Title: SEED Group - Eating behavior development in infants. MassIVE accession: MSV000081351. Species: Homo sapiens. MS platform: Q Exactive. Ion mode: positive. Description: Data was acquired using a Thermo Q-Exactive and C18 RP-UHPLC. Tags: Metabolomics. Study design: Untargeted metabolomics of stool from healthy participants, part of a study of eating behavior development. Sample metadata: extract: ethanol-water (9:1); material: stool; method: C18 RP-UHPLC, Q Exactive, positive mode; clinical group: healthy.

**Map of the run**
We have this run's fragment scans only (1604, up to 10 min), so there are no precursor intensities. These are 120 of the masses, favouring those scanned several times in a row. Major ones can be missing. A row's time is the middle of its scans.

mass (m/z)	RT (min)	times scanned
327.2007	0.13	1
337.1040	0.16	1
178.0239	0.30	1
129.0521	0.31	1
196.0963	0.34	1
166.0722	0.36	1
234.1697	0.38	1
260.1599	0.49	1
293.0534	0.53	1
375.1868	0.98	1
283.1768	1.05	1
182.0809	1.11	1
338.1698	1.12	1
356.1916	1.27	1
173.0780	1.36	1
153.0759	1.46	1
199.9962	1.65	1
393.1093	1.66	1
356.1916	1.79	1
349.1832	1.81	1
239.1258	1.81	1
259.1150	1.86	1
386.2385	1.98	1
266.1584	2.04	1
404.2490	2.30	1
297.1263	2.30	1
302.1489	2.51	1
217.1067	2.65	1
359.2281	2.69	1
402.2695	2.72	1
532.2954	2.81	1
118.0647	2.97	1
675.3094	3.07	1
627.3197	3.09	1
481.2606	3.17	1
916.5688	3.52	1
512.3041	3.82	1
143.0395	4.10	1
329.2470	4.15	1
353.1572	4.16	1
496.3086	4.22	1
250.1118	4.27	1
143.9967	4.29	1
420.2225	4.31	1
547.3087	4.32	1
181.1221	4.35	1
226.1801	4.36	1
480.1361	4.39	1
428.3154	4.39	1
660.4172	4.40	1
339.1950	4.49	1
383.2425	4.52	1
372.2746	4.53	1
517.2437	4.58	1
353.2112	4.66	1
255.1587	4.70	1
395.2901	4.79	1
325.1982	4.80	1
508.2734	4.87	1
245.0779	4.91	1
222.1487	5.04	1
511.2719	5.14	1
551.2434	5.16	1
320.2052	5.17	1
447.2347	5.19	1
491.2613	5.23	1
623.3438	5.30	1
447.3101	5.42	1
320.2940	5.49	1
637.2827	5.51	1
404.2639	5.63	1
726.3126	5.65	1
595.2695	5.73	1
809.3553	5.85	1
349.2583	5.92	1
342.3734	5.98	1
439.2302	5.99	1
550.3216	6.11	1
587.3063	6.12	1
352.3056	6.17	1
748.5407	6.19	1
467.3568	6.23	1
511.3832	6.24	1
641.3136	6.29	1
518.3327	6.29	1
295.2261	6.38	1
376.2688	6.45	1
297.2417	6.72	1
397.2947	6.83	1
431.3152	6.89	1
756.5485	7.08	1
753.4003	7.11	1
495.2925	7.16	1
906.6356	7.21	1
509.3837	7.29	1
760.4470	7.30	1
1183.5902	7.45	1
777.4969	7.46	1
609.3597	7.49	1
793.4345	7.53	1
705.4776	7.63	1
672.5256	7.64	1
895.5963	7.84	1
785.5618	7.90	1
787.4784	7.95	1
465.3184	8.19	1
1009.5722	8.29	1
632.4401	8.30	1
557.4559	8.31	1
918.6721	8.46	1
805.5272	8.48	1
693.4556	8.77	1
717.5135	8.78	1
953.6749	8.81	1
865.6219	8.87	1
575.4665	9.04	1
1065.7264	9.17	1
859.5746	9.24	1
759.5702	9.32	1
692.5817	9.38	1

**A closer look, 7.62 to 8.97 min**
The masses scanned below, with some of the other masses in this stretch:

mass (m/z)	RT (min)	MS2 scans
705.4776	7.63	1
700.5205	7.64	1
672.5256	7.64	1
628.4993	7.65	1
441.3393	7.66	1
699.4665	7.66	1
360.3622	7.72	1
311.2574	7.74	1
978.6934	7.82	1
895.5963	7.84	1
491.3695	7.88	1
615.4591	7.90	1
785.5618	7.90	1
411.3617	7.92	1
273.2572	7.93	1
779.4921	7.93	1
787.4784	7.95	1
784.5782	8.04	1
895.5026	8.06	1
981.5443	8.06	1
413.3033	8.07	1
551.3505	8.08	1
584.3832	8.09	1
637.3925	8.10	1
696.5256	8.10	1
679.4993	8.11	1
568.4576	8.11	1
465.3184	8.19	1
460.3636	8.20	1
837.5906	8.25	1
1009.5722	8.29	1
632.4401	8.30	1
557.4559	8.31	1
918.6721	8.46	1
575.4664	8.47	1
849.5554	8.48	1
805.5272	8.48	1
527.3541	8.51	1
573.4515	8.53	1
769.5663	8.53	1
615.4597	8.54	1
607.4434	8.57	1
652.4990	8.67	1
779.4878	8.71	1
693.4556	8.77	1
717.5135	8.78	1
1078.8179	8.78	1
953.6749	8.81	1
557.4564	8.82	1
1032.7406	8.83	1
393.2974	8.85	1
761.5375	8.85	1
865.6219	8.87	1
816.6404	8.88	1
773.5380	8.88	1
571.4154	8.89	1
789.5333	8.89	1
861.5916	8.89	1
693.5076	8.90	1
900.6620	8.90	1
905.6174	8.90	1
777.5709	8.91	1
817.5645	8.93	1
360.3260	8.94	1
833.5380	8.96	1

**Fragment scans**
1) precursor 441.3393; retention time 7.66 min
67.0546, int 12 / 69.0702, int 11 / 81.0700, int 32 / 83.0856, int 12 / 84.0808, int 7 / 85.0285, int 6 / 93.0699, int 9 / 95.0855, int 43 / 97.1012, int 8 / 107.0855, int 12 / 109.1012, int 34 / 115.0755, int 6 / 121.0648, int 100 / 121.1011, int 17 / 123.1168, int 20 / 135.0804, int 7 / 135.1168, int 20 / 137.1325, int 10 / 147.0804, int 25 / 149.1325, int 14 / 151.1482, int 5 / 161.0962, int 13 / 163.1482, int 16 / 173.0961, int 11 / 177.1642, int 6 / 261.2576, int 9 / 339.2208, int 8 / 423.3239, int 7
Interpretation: By mass alone: 163.1482 C12H19+, 151.1482 C11H19+, 149.1325 C11H17+, 137.1325 C10H17+, 135.1168 C10H15+, 135.0804 C9H11O+, 123.1168 C9H15+, 121.0648 C8H9O+, 115.0755 C6H11O2+, 109.1012 C8H13+, 107.0855 C8H11+, 97.1012 C7H13+, 95.0855 C7H11+, 93.0699 C7H9+, 85.0285 C4H5O2+, 84.0808 C5H10N+, 83.0856 C6H11+, 81.0700 C6H9+, 69.0702 C5H9+, 67.0546 C5H7+. Ranked ion formulas (unconfirmed): C26H49O3S+ 0.49. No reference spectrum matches.

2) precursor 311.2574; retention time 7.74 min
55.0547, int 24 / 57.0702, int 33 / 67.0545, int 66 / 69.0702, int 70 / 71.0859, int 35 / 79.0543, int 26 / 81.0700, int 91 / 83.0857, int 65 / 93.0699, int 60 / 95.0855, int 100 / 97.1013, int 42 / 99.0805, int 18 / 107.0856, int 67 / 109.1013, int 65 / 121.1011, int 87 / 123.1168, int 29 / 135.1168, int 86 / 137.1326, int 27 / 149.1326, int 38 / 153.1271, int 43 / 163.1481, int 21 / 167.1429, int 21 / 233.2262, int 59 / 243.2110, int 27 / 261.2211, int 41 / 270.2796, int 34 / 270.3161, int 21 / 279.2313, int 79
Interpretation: Ion formula C19H35O3+; adduct and structure open. Confidence 1.00.
Peak assignments: 55.0547 = C4H7+; 57.0702 = C4H9+; 67.0545 = C5H7+; 69.0702 = C5H9+; 71.0859 = C5H11+; 79.0543 = C6H7+; 81.0700 = C6H9+; 83.0857 = C6H11+; 93.0699 = C7H9+; 95.0855 = C7H11+; 97.1013 = C7H13+; 99.0805 = C6H11O+; 107.0856 = C8H11+; 109.1013 = C8H13+; 123.1168 = C9H15+ (C10H20O3 lost); 135.1168 = C10H15+ (C9H20O3 lost); 137.1326 = C10H17+ (C9H18O3 lost); 149.1326 = C11H17+ (C8H18O3 lost); 153.1271 = C10H17O+ (C9H18O2 lost); 163.1481 = C12H19+ (C7H16O3 lost); 167.1429 = C11H19O+ (C8H16O2 lost); 233.2262 = C17H29+ (C2H6O3 lost); 243.2110 = C18H27+; 261.2211 = C18H29O+; 279.2313 = C18H31O2+ (CH4O lost)

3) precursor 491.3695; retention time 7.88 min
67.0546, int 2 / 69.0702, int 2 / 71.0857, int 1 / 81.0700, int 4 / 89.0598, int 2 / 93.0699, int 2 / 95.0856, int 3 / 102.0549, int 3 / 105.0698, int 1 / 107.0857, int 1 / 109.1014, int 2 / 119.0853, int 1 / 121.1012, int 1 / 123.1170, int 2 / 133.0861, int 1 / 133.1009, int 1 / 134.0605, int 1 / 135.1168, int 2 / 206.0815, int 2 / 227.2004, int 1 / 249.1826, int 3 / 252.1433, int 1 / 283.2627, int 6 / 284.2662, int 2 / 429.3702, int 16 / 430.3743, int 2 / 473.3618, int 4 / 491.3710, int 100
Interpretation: By mass alone: 135.1168 C10H15+, 123.1170 C9H15+, 119.0853 C9H11+, 109.1014 C8H13+, 107.0857 C8H11+, 105.0698 C8H9+, 102.0549 C4H8NO2+, 95.0856 C7H11+, 93.0699 C7H9+, 89.0598 C4H9O2+, 81.0700 C6H9+, 71.0857 C5H11+, 69.0702 C5H9+, 67.0546 C5H7+. No formula scored well. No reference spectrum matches.

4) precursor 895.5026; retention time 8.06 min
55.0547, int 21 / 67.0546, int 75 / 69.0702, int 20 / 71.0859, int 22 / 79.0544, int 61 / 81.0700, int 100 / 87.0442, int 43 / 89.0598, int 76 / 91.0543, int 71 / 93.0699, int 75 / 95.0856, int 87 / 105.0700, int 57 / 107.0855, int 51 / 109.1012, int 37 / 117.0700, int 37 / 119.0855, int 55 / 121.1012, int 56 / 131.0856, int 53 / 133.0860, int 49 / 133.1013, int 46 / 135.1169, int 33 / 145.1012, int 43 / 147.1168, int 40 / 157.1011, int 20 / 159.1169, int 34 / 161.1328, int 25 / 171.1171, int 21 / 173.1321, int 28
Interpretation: By mass alone: 173.1321 C13H17+, 171.1171 C13H15+, 161.1328 C12H17+, 159.1169 C12H15+, 157.1011 C12H13+, 147.1168 C11H15+, 145.1012 C11H13+, 135.1169 C10H15+, 131.0856 C10H11+, 119.0855 C9H11+, 117.0700 C9H9+, 109.1012 C8H13+, 107.0855 C8H11+, 105.0700 C8H9+, 95.0856 C7H11+, 93.0699 C7H9+, 91.0543 C7H7+, 89.0598 C4H9O2+, 87.0442 C4H7O2+, 81.0700 C6H9+, 79.0544 C6H7+, 71.0859 C5H11+, 69.0702 C5H9+, 67.0546 C5H7+, 55.0547 C4H7+. Commonly read as 91.0543 (benzyl or tropylium), 89.0598 (polyethylene glycol unit), though other structures fit. No formula scored well. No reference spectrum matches.

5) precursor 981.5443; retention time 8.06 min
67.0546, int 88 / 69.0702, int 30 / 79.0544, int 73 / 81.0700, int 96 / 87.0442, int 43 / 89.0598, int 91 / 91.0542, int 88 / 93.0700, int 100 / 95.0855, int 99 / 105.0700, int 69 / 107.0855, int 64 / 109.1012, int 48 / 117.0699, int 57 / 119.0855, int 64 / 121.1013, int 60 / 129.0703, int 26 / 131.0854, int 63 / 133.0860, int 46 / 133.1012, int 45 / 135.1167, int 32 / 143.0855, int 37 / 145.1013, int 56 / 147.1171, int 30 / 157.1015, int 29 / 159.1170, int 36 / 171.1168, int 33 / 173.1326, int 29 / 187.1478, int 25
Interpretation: By mass alone: 173.1326 C13H17+, 171.1168 C13H15+, 159.1170 C12H15+, 157.1015 C12H13+, 147.1171 C11H15+, 145.1013 C11H13+, 143.0855 C11H11+, 135.1167 C10H15+, 131.0854 C10H11+, 129.0703 C10H9+, 119.0855 C9H11+, 117.0699 C9H9+, 109.1012 C8H13+, 107.0855 C8H11+, 105.0700 C8H9+, 95.0855 C7H11+, 93.0700 C7H9+, 91.0542 C7H7+, 89.0598 C4H9O2+, 87.0442 C4H7O2+, 81.0700 C6H9+, 79.0544 C6H7+, 69.0702 C5H9+, 67.0546 C5H7+. Commonly read as 91.0542 (benzyl or tropylium), 89.0598 (polyethylene glycol unit), though other structures fit. No formula scored well. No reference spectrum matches.

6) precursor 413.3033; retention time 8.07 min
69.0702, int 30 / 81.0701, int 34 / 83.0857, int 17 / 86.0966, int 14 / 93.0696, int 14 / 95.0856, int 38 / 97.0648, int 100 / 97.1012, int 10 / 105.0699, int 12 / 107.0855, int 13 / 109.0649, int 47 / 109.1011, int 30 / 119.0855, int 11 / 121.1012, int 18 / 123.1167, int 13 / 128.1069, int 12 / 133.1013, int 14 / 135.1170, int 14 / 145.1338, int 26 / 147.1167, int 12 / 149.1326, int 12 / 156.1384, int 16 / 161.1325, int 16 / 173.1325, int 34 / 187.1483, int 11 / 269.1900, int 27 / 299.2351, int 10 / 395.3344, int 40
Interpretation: By mass alone: 173.1325 C13H17+, 161.1325 C12H17+, 156.1384 C9H18NO+, 149.1326 C11H17+, 147.1167 C11H15+, 145.1338 C7H17N2O+, 135.1170 C10H15+, 128.1069 C7H14NO+, 123.1167 C9H15+, 119.0855 C9H11+, 109.1011 C8H13+, 109.0649 C7H9O+, 107.0855 C8H11+, 105.0699 C8H9+, 97.1012 C7H13+, 97.0648 C6H9O+, 95.0856 C7H11+, 93.0696 C7H9+, 86.0966 C5H12N+, 83.0857 C6H11+, 81.0701 C6H9+, 69.0702 C5H9+. No formula scored well. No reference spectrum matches.

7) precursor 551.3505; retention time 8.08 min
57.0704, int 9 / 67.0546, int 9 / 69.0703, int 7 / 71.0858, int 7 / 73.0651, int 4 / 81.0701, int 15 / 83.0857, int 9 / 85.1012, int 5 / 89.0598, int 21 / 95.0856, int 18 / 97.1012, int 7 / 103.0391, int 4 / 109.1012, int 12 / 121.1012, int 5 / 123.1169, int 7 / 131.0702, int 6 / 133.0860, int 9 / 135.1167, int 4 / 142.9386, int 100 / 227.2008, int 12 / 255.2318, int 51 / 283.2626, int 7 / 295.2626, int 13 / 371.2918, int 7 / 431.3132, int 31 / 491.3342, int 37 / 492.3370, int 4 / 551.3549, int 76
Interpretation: By mass alone: 131.0702 C6H11O3+, 123.1169 C9H15+, 109.1012 C8H13+, 97.1012 C7H13+, 95.0856 C7H11+, 89.0598 C4H9O2+, 83.0857 C6H11+, 81.0701 C6H9+, 71.0858 C5H11+, 69.0703 C5H9+, 67.0546 C5H7+, 57.0704 C4H9+. Commonly read as 89.0598 (polyethylene glycol unit), though other structures fit. No formula scored well. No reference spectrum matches.

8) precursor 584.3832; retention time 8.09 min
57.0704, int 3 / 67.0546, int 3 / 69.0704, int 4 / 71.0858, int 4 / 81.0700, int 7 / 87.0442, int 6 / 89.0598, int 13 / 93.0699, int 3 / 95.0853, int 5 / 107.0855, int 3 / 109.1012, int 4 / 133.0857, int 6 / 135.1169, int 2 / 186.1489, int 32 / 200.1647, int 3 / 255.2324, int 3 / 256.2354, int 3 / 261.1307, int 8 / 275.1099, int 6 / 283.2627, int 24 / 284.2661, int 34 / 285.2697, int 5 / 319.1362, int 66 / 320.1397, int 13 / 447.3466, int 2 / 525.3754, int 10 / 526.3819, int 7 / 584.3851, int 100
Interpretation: Tentative composition C30H56NaO9+. What was isolated is the M+1 isotope of that ion. Confidence 0.64.

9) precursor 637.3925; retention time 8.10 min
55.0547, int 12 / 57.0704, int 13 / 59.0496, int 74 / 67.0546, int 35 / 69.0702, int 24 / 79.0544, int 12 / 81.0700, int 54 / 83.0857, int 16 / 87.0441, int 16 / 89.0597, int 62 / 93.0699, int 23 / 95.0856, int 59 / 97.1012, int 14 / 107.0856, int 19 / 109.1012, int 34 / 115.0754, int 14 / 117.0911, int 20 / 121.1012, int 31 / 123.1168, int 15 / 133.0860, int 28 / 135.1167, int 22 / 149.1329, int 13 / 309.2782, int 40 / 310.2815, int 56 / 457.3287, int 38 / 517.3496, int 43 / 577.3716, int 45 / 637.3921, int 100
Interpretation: Tentative composition C33H58NaO10+. Confidence 0.52.
Peak assignments: 55.0547 = C4H7+; 57.0704 = C4H9+; 59.0496 = C3H7O+; 67.0546 = C5H7+; 69.0702 = C5H9+; 79.0544 = C6H7+; 81.0700 = C6H9+; 83.0857 = C6H11+; 87.0441 = C4H7O2+; 89.0597 = C4H9O2+; 93.0699 = C7H9+; 95.0856 = C7H11+; 97.1012 = C7H13+; 107.0856 = C8H11+; 109.1012 = C8H13+; 115.0754 = C6H11O2+; 117.0911 = C6H13O2+; 123.1168 = C9H15+; 135.1167 = C10H15+; 149.1329 = C11H17+; 309.2782 = C20H37O2+; 457.3287 = C27H46NaO4+ (C6H12O6 lost); 517.3496 = C29H50NaO6+ (C4H8O4 lost); 577.3716 = C31H54NaO8+ (C2H4O2 lost); 637.3921 = precursor

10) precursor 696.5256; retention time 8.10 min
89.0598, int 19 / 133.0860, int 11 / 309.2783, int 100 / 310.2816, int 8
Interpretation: [M+NH4]+ of C36H70O11; a weak lead is CCCCCCCCC=CCCCCCCCC(=O)OCCOCCOCCOCCOCCOCCOCCOCCOCCO or something close to it. Confidence 0.65. Class: Fatty Acyls.
Peak assignments: 89.0598 = C4H9O2+; 309.2783 = C20H37O2+

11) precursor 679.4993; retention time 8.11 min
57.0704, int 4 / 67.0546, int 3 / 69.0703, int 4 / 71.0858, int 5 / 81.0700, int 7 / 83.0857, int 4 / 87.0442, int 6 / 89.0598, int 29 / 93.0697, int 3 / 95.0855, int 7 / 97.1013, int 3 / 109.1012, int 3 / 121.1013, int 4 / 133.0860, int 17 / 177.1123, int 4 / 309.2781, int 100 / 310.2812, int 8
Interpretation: Comes out with scan 10, and together they fit one molecule, C36H70O11, as [M+NH4]+ there and [M+H]+ here. [M+H]+ of C36H70O11; a weak lead is CCCCCCCCC=CCCCCCCCC(=O)OCCOCCOCCOCCOCCOCCOCCOCCOCCO or something close to it. Confidence 0.63.
Peak assignments: 57.0704 = C4H9+; 71.0858 = C5H11+; 81.0700 = C6H9+; 83.0857 = C6H11+; 87.0442 = C4H7O2+; 89.0598 = C4H9O2+; 95.0855 = C7H11+; 177.1123 = C8H17O4+; 309.2781 = C20H37O2+

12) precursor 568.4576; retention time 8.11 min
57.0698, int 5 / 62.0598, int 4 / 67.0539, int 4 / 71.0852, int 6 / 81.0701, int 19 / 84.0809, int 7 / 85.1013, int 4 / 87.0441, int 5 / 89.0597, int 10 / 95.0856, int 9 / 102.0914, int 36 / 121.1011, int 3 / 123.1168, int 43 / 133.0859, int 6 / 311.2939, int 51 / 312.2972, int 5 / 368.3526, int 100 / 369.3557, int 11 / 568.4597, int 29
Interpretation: Ion C33H62NO6+, likely [M+H]+ of C33H61NO6; structure open. Confidence 0.94. Class: Fatty Acyls.
Peak assignments: 57.0698 = C4H9+; 67.0539 = C5H7+; 71.0852 = C5H11+; 81.0701 = C6H9+; 84.0809 = C5H10N+; 85.1013 = C6H13+; 87.0441 = C4H7O2+; 95.0856 = C7H11+; 102.0914 = C5H12NO+; 123.1168 = C9H15+; 311.2939 = C20H39O2+; 368.3526 = C23H46NO2+; 568.4597 = precursor
Candidates for C33H61NO6 [M+H]+, with the chance of each: CCCCCCCCCCCCCCCCCC(=O)OCCN1C(C)(C)CC(OC(=O)CCC(=O)O)CC1(C)C (in silico), p=0.22; something else, p=0.78

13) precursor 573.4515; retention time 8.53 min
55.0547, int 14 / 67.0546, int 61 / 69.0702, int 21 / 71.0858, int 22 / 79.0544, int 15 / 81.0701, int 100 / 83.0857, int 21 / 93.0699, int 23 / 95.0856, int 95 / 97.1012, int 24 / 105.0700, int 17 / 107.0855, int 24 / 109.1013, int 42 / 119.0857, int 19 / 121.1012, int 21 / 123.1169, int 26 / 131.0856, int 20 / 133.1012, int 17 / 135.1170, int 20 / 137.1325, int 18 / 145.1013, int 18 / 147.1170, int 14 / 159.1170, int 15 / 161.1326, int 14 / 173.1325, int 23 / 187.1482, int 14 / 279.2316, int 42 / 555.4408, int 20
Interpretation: Level 3: related to the [M+H]+ ion of 4,5,9,9,13,20,20-heptamethyl-24-oxahexacyclo[17.3.2.0<1,18>.0<4,17>.0<5,14>.0< 8,13>]tetracos-10-yl acetate, CC(=O)OC1CCC2(C)C(CCC3(C)C2CCC2C4C5OCC4(CCC5(C)C)CCC23C)C1(C)C, with +C4H8O2 (+88.0524 Da). Likely C36H60O5, observed as [M+H]+. The scaffold is a hypothesis.
Peak assignments: 55.0547 = C4H7+; 67.0546 = C5H7+; 69.0702 = C5H9+; 79.0544 = C6H7+; 81.0701 = C6H9+; 83.0857 = C6H11+; 93.0699 = C7H9+; 95.0856 = C7H11+; 97.1012 = C7H13+; 105.0700 = C8H9+; 107.0855 = C8H11+; 109.1013 = C8H13+; 119.0857 = C9H11+; 123.1169 = C9H15+; 131.0856 = C10H11+; 135.1170 = C10H15+; 137.1325 = C10H17+; 145.1013 = C11H13+; 147.1170 = C11H15+; 159.1170 = C12H15+; 161.1326 = C12H17+; 187.1482 = C14H19+; 279.2316 = C18H31O2+

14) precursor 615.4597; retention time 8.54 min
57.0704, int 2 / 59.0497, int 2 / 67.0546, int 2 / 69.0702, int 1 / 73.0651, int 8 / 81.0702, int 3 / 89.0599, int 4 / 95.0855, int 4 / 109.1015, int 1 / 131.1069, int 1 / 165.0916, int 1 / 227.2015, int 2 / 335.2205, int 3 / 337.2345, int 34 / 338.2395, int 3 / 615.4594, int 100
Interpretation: By mass alone: 95.0855 C7H11+, 89.0599 C4H9O2+, 81.0702 C6H9+, 73.0651 C4H9O+, 67.0546 C5H7+, 59.0497 C3H7O+. Ranked ion formulas (unconfirmed): C33H63N2O8+ 0.15. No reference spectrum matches.

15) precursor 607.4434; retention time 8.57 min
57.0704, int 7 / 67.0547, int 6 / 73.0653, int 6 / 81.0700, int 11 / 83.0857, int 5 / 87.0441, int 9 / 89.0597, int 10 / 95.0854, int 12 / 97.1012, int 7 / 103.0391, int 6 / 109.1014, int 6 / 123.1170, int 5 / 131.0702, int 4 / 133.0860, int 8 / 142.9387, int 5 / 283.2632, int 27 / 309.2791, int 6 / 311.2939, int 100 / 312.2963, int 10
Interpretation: Ion formula C32H63O10+; adduct and structure open. Confidence 0.95.
Peak assignments: 57.0704 = C4H9+; 67.0547 = C5H7+; 73.0653 = C4H9O+; 81.0700 = C6H9+; 83.0857 = C6H11+; 87.0441 = C4H7O2+; 89.0597 = C4H9O2+; 95.0854 = C7H11+; 97.1012 = C7H13+; 103.0391 = C4H7O3+; 109.1014 = C8H13+; 123.1170 = C9H15+; 131.0702 = C6H11O3+; 283.2632 = C18H35O2+; 309.2791 = C20H37O2+; 311.2939 = C20H39O2+

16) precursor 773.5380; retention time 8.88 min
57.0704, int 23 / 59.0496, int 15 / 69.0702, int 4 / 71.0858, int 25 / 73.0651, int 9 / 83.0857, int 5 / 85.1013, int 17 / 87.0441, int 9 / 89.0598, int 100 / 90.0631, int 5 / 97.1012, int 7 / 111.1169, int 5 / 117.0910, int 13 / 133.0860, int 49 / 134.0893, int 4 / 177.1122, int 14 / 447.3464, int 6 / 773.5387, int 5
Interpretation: [M+Na]+ of C40H78O12; a weak lead is CCCCCCCCCCCC(=O)OCCOCCOCCOCCOCCOCCOCCOCCOCCOC(=O)CCCCCCCCC or something close to it. Another ion of the same compound would help confirm this. Confidence 0.50.
Peak assignments: 57.0704 = C4H9+; 59.0496 = C3H7O+; 69.0702 = C5H9+; 71.0858 = C5H11+; 73.0651 = C4H9O+; 83.0857 = C6H11+; 85.1013 = C6H13+; 87.0441 = C4H7O2+; 89.0598 = C4H9O2+; 97.1012 = C7H13+; 111.1169 = C8H15+; 117.0910 = C6H13O2+; 177.1122 = C8H17O4+; 447.3464 = C26H48NaO4+; 773.5387 = precursor

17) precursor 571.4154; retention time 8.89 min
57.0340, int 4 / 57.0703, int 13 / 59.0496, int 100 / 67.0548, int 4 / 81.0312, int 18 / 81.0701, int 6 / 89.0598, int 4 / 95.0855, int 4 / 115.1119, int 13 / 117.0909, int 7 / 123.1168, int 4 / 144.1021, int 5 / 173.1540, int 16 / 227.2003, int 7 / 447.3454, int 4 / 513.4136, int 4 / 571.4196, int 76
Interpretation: By mass alone: 173.1540 C10H21O2+, 117.0909 C6H13O2+, 115.1119 C7H15O+, 81.0701 C6H9+, 59.0496 C3H7O+, 57.0703 C4H9+. No formula scored well. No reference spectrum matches.

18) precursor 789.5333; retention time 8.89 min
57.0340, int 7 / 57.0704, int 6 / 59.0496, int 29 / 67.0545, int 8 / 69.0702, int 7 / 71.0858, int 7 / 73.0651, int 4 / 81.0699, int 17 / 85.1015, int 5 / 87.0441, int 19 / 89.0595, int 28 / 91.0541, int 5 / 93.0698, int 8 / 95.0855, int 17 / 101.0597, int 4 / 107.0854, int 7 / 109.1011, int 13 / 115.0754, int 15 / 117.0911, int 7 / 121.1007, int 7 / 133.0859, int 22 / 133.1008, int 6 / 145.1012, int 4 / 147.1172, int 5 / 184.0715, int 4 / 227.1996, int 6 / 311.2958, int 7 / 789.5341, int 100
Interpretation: By mass alone: 147.1172 C11H15+, 145.1012 C11H13+, 117.0911 C6H13O2+, 115.0754 C6H11O2+, 109.1011 C8H13+, 107.0854 C8H11+, 101.0597 C5H9O2+, 95.0855 C7H11+, 93.0698 C7H9+, 91.0541 C7H7+, 89.0595 C4H9O2+, 87.0441 C4H7O2+, 85.1015 C6H13+, 81.0699 C6H9+, 73.0651 C4H9O+, 71.0858 C5H11+, 69.0702 C5H9+, 67.0545 C5H7+, 59.0496 C3H7O+, 57.0704 C4H9+, 57.0340 C3H5O+. Commonly read as 91.0541 (benzyl or tropylium), 89.0595 (polyethylene glycol unit), though other structures fit. No formula scored well. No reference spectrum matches.

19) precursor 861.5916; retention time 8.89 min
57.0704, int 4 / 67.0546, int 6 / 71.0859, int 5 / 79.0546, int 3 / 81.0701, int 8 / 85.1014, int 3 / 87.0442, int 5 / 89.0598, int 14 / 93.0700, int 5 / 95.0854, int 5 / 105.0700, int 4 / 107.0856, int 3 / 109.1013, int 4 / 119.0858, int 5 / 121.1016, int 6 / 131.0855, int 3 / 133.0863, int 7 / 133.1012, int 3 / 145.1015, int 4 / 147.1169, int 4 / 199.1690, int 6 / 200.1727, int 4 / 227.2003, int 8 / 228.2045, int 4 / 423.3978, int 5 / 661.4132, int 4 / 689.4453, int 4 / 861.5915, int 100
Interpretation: Ion C44H86NaO14+, likely [M+Na]+ of C44H86O14; structure open. Confidence 0.72.
Peak assignments: 57.0704 = C4H9+; 67.0546 = C5H7+; 71.0859 = C5H11+; 79.0546 = C6H7+; 81.0701 = C6H9+; 85.1014 = C6H13+; 87.0442 = C4H7O2+; 89.0598 = C4H9O2+; 93.0700 = C7H9+; 95.0854 = C7H11+; 105.0700 = C8H9+; 107.0856 = C8H11+; 109.1013 = C8H13+; 119.0858 = C9H11+; 131.0855 = C10H11+; 145.1015 = C11H13+; 147.1169 = C11H15+; 199.1690 = C12H23O2+; 227.2003 = C14H27O2+; 661.4132 = C32H62NaO12+; 689.4453 = C34H66NaO12+ (C10H20O2 lost); 861.5915 = precursor
Candidates for C44H86O14 [M+Na]+, with the chance of each: CCCCCCCCCCCC(=O)OCCOCCOCCOCCOCCOCCOCCOCCOCCOCCOCCOC(=O)CCCCCCCCC, p=0.38; something else, p=0.62

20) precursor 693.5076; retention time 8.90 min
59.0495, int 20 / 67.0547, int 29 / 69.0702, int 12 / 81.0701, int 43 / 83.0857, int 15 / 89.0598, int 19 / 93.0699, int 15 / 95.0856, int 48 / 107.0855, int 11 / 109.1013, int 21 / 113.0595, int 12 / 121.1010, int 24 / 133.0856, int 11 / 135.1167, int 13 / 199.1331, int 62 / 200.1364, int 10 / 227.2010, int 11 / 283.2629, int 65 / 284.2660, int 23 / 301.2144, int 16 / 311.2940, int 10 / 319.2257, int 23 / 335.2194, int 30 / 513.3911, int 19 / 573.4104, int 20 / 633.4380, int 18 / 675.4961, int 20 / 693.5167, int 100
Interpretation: Neutral losses: H2O to 675.4961. By mass alone: 135.1167 C10H15+, 109.1013 C8H13+, 107.0855 C8H11+, 95.0856 C7H11+, 93.0699 C7H9+, 89.0598 C4H9O2+, 83.0857 C6H11+, 81.0701 C6H9+, 69.0702 C5H9+, 67.0547 C5H7+, 59.0495 C3H7O+. Commonly read as 89.0598 (polyethylene glycol unit), though other structures fit. No formula scored well. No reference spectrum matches.

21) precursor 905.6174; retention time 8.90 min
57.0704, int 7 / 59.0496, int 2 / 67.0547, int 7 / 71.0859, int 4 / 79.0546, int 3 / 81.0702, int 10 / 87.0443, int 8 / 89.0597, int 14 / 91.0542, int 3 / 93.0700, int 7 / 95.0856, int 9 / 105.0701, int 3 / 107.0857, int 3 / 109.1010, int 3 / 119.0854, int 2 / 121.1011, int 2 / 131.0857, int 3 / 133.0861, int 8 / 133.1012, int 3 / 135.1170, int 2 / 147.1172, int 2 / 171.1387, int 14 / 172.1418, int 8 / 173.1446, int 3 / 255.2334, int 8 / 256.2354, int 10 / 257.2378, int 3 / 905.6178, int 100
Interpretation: Ion C46H90NaO15+, likely [M+Na]+ of C46H90O15; structure open. Another ion of the same compound would help confirm this. Confidence 0.90.
Peak assignments: 57.0704 = C4H9+; 59.0496 = C3H7O+; 67.0547 = C5H7+; 71.0859 = C5H11+; 79.0546 = C6H7+; 81.0702 = C6H9+; 87.0443 = C4H7O2+; 89.0597 = C4H9O2+; 91.0542 = C7H7+; 93.0700 = C7H9+; 95.0856 = C7H11+; 105.0701 = C8H9+; 107.0857 = C8H11+; 109.1010 = C8H13+; 119.0854 = C9H11+; 131.0857 = C10H11+; 135.1170 = C10H15+; 147.1172 = C11H15+; 171.1387 = C10H19O2+; 905.6178 = precursor

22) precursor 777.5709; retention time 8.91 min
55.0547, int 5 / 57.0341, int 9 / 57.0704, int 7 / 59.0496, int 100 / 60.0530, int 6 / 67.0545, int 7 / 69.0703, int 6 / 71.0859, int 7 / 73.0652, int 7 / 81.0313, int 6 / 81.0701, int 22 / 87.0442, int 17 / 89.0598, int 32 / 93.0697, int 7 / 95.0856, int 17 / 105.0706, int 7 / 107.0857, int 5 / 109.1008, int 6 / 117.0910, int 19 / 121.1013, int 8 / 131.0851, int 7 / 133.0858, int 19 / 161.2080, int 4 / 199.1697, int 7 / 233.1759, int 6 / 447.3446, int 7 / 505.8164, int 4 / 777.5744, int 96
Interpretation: Tentative composition C40H82NaO12+. Another ion of the same compound would help confirm this. Confidence 0.69.
Peak assignments: 55.0547 = C4H7+; 57.0341 = C3H5O+; 57.0704 = C4H9+; 59.0496 = C3H7O+; 67.0545 = C5H7+; 69.0703 = C5H9+; 71.0859 = C5H11+; 73.0652 = C4H9O+; 81.0313 = C3H6NaO+; 81.0701 = C6H9+; 87.0442 = C4H7O2+; 89.0598 = C4H9O2+; 93.0697 = C7H9+; 95.0856 = C7H11+; 105.0706 = C8H9+; 107.0857 = C8H11+; 109.1008 = C8H13+; 117.0910 = C6H13O2+; 131.0851 = C10H11+; 199.1697 = C12H23O2+; 777.5744 = precursor

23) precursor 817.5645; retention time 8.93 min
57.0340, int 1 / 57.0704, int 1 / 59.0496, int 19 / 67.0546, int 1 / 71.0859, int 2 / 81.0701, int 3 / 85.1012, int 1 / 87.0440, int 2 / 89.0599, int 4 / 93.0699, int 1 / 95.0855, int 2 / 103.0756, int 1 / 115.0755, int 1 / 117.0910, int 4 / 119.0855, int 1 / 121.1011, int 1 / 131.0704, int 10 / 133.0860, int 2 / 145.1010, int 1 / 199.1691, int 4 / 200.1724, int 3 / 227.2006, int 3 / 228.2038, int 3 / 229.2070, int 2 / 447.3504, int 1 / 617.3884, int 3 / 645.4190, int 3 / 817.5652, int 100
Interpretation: [M+Na]+ of C42H82O13; a weak lead is CCCCCCCCCCCC(=O)OCCOCCOCCOCCOCCOCCOCCOCCOCCOCCOC(=O)CCCCCCCCC or something close to it. Confidence 0.63.
Peak assignments: 57.0340 = C3H5O+; 59.0496 = C3H7O+; 71.0859 = C5H11+; 81.0701 = C6H9+; 85.1012 = C6H13+; 87.0440 = C4H7O2+; 89.0599 = C4H9O2+; 93.0699 = C7H9+; 95.0855 = C7H11+; 103.0756 = C5H11O2+; 117.0910 = C6H13O2+; 131.0704 = C6H11O3+; 145.1010 = C11H13+; 199.1691 = C12H23O2+; 227.2006 = C14H27O2+; 617.3884 = C30H58NaO11+; 645.4190 = C32H62NaO11+ (C10H20O2 lost); 817.5652 = precursor

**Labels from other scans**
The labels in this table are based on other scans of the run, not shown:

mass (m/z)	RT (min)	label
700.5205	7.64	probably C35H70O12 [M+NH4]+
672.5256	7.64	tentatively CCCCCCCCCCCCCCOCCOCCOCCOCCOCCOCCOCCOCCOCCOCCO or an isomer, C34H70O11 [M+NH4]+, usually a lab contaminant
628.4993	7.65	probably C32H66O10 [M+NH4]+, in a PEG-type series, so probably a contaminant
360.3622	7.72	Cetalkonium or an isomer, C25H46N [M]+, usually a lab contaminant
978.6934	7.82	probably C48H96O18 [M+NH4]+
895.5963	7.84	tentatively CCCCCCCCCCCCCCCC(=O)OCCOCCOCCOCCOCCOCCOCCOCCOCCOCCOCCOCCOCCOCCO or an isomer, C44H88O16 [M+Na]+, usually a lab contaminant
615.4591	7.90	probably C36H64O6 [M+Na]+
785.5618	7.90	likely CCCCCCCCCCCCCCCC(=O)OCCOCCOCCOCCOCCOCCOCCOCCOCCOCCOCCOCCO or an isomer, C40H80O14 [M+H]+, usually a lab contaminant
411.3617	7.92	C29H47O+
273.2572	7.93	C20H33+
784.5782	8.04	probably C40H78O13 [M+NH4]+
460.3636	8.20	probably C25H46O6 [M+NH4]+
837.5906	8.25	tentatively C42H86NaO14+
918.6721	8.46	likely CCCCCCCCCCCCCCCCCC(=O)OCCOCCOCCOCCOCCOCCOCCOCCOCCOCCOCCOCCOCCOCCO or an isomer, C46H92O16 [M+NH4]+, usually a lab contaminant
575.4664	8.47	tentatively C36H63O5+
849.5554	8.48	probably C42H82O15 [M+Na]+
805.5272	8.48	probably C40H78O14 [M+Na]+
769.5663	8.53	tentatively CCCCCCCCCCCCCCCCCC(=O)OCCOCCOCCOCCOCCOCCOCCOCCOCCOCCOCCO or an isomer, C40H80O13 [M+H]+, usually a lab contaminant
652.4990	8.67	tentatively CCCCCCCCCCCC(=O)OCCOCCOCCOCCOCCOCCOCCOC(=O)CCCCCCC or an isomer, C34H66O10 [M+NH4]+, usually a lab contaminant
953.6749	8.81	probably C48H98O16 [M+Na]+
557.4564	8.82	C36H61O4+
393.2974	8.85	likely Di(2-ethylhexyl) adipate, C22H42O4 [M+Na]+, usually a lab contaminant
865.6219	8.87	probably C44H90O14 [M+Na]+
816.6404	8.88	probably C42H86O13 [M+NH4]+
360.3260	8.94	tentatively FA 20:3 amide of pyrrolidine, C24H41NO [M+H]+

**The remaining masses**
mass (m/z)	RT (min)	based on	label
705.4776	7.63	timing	probably [M+Na]+ of the molecule that gives 700.5205 (C35H70O12)
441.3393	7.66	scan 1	no label
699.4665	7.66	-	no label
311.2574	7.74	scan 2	C19H35O3+
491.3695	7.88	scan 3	no label
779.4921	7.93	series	likely an ethoxylated polymer, one of a series 44.026 Da apart in neutral mass
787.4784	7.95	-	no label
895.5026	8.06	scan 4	no label
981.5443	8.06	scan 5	no label
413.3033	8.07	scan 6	no label
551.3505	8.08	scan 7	no label
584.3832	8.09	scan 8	perhaps an isotope peak of C30H56NaO9+
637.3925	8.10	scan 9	tentatively C33H58NaO10+
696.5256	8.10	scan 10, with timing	probably [M+NH4]+ of the molecule that gives 679.4993 (C36H70O11), usually a lab contaminant
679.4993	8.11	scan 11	tentatively CCCCCCCCC=CCCCCCCCC(=O)OCCOCCOCCOCCOCCOCCOCCOCCOCCO or an isomer, C36H70O11 [M+H]+, usually a lab contaminant
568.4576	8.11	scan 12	probably C33H61NO6 [M+H]+
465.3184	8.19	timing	probably [M+Na]+ of the molecule that gives 460.3636 (C25H46O6)
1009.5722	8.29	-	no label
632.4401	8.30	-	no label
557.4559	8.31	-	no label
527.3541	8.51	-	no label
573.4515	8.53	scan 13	probably C36H60O5 [M+H]+
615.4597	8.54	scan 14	no label
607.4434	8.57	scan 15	C32H63O10+
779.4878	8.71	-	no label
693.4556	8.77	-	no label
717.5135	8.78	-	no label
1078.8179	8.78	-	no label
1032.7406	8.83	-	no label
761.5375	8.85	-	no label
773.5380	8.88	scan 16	tentatively CCCCCCCCCCCC(=O)OCCOCCOCCOCCOCCOCCOCCOCCOCCOC(=O)CCCCCCCCC or an isomer, C40H78O12 [M+Na]+, usually a lab contaminant
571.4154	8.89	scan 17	no label
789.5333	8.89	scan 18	no label
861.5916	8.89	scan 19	probably C44H86O14 [M+Na]+
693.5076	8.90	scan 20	no label
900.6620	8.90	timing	probably [M+NH4]+ of the molecule that gives 905.6174 (C46H90O15)
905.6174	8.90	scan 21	probably C46H90O15 [M+Na]+
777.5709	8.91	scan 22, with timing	tentatively C40H82NaO12+, though it may just be [M+H-H2O]+ of the molecule that gives 817.5645 (C42H82O13), usually a lab contaminant
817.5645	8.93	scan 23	tentatively CCCCCCCCCCCC(=O)OCCOCCOCCOCCOCCOCCOCCOCCOCCOCCOC(=O)CCCCCCCCC or an isomer, C42H82O13 [M+Na]+, usually a lab contaminant
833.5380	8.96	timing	probably [M+K]+ of the molecule that gives 817.5645 (C42H82O13), usually a lab contaminant

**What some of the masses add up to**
- At 7.64 min, 2 masses probably come from one molecule, C35H70O12: 700.5205 [M+NH4]+ and 705.4776 [M+Na]+.
- At 8.11 min, 2 masses probably come from one molecule, tentatively CCCCCCCCC=CCCCCCCCC(=O)OCCOCCOCCOCCOCCOCCOCCOCCOCCO or an isomer (C36H70O11), usually a lab contaminant: 679.4993 [M+H]+ and 696.5256 [M+NH4]+.
- At 8.20 min, 2 masses probably come from one molecule, C25H46O6: 460.3636 [M+NH4]+ and 465.3184 [M+Na]+.
- At 8.90 min, 2 masses probably come from one molecule, C46H90O15: 905.6174 [M+Na]+ and 900.6620 [M+NH4]+.
- At 8.93 min, 2 masses probably come from one molecule, tentatively CCCCCCCCCCCC(=O)OCCOCCOCCOCCOCCOCCOCCOCCOCCOCCOC(=O)CCCCCCCCC or an isomer (C42H82O13), usually a lab contaminant: 817.5645 [M+Na]+ and 833.5380 [M+K]+.